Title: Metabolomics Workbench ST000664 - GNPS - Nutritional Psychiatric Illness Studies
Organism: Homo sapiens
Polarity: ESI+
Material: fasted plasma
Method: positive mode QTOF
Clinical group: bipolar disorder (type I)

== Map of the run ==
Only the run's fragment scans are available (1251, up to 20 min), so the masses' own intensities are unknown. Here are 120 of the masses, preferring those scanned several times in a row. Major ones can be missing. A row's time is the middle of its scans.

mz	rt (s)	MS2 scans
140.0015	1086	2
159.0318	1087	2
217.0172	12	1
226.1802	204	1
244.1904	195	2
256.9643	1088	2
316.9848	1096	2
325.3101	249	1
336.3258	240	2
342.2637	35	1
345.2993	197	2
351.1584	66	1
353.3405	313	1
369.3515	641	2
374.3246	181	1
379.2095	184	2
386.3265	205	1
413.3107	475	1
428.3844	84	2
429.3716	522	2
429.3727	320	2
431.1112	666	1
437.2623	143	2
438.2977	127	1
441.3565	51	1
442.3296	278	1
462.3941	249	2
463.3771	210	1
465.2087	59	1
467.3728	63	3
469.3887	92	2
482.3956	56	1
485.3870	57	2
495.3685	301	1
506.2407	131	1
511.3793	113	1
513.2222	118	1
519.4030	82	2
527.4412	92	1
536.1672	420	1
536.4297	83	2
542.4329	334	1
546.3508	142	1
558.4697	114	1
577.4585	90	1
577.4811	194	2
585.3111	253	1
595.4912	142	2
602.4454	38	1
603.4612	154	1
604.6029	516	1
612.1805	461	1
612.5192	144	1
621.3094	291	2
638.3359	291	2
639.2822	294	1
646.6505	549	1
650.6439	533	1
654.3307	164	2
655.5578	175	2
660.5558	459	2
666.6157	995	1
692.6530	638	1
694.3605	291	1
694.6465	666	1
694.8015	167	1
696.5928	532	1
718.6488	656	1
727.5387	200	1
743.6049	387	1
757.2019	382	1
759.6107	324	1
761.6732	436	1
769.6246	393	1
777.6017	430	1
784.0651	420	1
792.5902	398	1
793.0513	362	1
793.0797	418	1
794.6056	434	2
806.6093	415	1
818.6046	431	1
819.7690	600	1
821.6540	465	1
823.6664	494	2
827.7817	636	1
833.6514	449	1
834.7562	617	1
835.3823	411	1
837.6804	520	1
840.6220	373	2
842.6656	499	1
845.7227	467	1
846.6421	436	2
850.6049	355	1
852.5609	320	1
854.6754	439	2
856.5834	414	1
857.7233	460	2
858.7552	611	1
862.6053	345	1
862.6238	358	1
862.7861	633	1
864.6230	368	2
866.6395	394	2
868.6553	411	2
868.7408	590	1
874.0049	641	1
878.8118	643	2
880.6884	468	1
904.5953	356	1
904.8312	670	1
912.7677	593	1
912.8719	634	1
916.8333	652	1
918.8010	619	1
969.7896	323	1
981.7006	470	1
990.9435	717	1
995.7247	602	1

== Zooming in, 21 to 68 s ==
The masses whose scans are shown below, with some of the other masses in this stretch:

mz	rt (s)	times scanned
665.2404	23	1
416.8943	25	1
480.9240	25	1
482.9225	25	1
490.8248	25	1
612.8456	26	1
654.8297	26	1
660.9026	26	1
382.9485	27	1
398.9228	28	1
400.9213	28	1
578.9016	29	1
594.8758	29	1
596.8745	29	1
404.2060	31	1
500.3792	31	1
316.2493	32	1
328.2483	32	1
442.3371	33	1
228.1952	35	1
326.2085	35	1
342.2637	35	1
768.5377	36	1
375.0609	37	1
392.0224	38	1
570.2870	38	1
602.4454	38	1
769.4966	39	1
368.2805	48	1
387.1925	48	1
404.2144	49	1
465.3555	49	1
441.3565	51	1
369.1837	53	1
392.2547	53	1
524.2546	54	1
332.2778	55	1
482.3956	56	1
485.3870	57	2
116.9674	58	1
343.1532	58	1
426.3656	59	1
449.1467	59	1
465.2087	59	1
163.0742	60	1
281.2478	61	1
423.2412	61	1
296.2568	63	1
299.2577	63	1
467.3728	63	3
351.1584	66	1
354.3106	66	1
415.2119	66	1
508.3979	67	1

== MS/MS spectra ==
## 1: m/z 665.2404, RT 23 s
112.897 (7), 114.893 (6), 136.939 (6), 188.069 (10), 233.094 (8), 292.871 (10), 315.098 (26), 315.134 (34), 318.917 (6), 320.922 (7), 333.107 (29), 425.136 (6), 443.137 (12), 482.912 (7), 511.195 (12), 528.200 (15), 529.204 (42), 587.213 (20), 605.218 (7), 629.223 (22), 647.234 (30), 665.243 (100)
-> Ion formula probably C30H42NaO15+. A better scan would help confirm this. Estimated probability 0.76.
Peak assignments: 233.094: C15H14NaO+; 443.137: C14H28NaO14+; 529.204: C26H34NaO10+; 647.234: C30H40NaO14+ loss of H2O; 665.243: C30H42NaO15+ precursor

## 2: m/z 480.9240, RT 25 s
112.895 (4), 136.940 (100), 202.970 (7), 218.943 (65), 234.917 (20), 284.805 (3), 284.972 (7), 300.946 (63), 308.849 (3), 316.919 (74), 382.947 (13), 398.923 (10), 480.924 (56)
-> Reads as inorganic or metal-containing ion. Estimated probability 0.80.

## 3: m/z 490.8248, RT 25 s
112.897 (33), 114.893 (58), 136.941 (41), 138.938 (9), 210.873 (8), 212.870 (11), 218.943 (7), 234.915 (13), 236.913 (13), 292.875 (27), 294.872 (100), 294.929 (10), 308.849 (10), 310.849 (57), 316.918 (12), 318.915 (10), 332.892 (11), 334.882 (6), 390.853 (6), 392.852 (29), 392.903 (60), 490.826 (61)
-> Reads as inorganic or metal-containing ion. Estimated probability 0.80.

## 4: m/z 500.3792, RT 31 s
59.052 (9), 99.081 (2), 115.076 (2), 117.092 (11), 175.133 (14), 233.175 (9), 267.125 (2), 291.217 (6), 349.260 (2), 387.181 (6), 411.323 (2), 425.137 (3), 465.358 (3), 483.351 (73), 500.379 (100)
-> Composition C24H54NO9+; not identified further. A better scan would help confirm this.

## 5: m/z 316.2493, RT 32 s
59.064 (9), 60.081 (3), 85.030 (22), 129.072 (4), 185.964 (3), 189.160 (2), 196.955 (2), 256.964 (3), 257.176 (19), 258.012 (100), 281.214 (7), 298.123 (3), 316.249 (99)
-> Ion formula probably C17H34NO4+. A better scan would help confirm this.

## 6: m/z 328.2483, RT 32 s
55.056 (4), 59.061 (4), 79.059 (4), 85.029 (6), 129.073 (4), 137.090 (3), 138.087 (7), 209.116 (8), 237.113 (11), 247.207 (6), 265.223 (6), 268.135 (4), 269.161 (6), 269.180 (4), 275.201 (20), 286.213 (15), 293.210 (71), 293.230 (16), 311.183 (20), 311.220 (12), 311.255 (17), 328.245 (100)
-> Formula candidates: C18H34NO4+ 0.55. Assuming C18H34NO4+: peaks explained: 293.210 C18H29O3+, 275.201 C18H27O2+, 247.207 C17H27O+, 85.029 C4H5O2+. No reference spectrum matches.

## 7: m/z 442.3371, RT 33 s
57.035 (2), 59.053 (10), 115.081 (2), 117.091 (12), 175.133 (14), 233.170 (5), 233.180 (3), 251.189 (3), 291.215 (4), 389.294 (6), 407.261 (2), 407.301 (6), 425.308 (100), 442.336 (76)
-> Formula candidates: C25H48NO3S+ 0.10. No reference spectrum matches.

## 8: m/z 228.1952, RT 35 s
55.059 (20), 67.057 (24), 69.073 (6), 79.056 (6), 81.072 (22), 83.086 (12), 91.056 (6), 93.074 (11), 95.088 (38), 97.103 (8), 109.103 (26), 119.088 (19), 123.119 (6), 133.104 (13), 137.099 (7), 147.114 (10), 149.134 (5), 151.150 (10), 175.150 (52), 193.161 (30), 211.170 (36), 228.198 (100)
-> Ion formula probably C13H26NO2+. A better scan would help confirm this. Some main peaks are unassigned, so the spectrum may be mixed.

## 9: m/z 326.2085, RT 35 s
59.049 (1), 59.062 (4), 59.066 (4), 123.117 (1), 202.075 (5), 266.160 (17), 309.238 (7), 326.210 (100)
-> Small ions: 123.117 C9H15+, 59.049 C3H7O+. No formula scored well. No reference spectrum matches.

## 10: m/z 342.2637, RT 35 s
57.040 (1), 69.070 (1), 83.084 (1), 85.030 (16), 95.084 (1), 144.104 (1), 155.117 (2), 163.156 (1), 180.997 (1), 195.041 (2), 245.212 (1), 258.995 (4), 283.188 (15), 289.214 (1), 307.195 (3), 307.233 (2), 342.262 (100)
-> Ion formula probably C19H36NO4+. A better scan would help confirm this.

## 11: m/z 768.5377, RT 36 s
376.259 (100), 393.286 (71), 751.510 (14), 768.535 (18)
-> Ion formula probably C42H70N7O6+. Another ion of the same compound would help confirm this. Estimated probability 0.63.
Peak assignments: 393.286: C21H37N4O3+; 751.510: C42H67N6O6+ loss of NH3; 768.535: C42H70N7O6+ precursor

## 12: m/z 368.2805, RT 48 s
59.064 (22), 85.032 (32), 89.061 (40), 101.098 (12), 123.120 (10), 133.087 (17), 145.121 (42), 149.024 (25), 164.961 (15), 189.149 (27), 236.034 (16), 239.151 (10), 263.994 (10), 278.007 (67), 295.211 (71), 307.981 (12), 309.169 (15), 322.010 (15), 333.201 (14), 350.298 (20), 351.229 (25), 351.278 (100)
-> Small ions: 133.087 C6H13O3+. Commonly read as 133.087 (polyethylene glycol unit), though other structures fit. No formula scored well. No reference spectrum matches.

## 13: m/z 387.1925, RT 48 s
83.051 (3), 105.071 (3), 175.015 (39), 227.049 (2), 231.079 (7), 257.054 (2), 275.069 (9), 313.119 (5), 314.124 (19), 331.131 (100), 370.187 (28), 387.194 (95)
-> Ion formula probably C21H27N2O5+. Another ion of the same compound would help confirm this. Estimated probability 0.59.
Peak assignments: 313.119: C17H17N2O4+ loss of C4H10O; 331.131: C17H19N2O5+ loss of C4H8; 387.194: C21H27N2O5+ precursor

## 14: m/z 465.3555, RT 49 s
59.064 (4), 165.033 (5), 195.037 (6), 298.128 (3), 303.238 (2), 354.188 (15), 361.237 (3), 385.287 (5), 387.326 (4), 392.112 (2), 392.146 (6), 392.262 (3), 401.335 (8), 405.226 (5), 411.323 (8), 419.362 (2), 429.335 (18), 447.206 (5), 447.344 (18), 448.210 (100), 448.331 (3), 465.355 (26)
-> Ion formula probably C28H49O5+. A better scan would help confirm this. Some main peaks are unassigned, so the spectrum may be mixed.

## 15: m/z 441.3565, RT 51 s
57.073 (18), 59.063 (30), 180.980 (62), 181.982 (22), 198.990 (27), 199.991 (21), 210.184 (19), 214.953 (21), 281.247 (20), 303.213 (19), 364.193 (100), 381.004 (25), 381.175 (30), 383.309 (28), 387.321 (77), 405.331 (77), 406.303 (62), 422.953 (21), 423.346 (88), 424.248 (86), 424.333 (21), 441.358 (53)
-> Ion formula probably C26H49O5+. A better scan would help confirm this.

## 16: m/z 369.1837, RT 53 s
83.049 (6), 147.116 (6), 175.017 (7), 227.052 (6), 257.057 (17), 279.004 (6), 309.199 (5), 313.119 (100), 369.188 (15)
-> Ion formula probably C21H25N2O4+. Estimated probability 0.73.
Peak assignments: 83.049: C5H7O+; 257.057: C13H9N2O4+; 313.119: C17H17N2O4+ loss of C4H8

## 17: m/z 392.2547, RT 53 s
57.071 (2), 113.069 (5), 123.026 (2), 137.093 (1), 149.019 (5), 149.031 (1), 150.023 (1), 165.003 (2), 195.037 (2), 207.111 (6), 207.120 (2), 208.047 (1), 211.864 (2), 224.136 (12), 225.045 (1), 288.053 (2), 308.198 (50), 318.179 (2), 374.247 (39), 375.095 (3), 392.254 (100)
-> Ion C21H34N3O4+, likely [M+H]+ of C21H33N3O4; structure open. Estimated probability 0.89. Class: Benzene and substituted derivatives. A better scan would help confirm this.
Peak assignments: 308.198: C16H26N3O3+ loss of C5H8O; 374.247: C21H32N3O3+ loss of H2O; 392.254: C21H34N3O4+ precursor

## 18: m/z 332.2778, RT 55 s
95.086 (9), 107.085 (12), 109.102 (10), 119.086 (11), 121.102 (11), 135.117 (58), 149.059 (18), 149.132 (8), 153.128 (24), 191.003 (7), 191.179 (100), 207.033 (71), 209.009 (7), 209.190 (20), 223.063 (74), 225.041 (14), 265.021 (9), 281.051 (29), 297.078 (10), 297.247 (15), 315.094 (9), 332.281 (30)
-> Small ions: 121.102 C9H13+, 119.086 C9H11+, 109.102 C8H13+, 107.085 C8H11+, 95.086 C7H11+. No formula scored well. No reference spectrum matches.

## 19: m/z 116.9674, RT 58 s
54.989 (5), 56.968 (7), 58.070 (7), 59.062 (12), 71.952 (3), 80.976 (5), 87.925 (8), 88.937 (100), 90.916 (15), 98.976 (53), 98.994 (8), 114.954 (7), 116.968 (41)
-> Reads as inorganic or metal-containing ion. Estimated probability 0.80.

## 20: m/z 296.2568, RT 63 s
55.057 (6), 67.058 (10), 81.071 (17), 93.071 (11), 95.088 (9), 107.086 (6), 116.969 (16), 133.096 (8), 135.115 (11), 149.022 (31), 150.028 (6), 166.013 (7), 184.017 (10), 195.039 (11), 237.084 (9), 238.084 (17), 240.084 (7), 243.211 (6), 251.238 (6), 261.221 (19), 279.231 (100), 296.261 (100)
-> Losses from the precursor: NH3 to 279.231, H2O + NH3 to 261.221. Small ions: 107.086 C8H11+, 81.071 C6H9+. No formula scored well. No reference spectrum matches.

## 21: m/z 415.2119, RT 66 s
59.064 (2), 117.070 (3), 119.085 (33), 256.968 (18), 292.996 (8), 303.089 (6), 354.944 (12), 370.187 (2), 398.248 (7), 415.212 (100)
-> Ion formula probably C24H31O6+.

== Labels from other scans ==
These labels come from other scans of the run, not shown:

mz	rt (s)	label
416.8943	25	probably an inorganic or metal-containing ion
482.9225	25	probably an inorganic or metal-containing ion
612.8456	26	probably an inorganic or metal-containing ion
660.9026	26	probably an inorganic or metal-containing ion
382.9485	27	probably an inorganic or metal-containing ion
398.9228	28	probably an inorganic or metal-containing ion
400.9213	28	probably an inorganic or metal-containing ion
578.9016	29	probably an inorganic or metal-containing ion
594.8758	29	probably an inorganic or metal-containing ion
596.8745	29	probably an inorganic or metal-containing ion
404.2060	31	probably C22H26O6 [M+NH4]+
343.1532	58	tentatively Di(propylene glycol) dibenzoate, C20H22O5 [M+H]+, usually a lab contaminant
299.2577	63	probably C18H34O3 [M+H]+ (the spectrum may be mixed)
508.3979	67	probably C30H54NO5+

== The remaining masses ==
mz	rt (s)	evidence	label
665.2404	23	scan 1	tentatively C30H42NaO15+
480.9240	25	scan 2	probably an inorganic or metal-containing ion
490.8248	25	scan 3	probably an inorganic or metal-containing ion
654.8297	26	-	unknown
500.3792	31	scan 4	probably C24H54NO9+
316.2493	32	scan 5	tentatively C17H34NO4+
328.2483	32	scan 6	unknown
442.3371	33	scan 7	unknown
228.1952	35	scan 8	tentatively C13H26NO2+ (the spectrum may be mixed)
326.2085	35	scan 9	unknown
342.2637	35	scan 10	tentatively C19H36NO4+
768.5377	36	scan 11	tentatively C42H70N7O6+
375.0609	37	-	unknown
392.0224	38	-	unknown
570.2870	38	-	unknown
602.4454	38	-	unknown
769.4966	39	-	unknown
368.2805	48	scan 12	unknown
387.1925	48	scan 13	tentatively C21H27N2O5+
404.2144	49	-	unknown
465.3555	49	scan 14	tentatively C28H49O5+ (the spectrum may be mixed)
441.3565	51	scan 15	tentatively C26H49O5+
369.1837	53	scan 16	tentatively C21H25N2O4+
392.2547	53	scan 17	probably C21H33N3O4 [M+H]+
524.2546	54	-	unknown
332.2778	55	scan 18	unknown
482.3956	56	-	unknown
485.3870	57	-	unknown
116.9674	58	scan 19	probably an inorganic or metal-containing ion
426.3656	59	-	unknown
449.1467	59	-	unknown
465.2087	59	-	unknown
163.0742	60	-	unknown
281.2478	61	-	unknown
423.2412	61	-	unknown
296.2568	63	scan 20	unknown
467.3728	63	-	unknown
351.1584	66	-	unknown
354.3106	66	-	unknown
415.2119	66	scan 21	tentatively C24H31O6+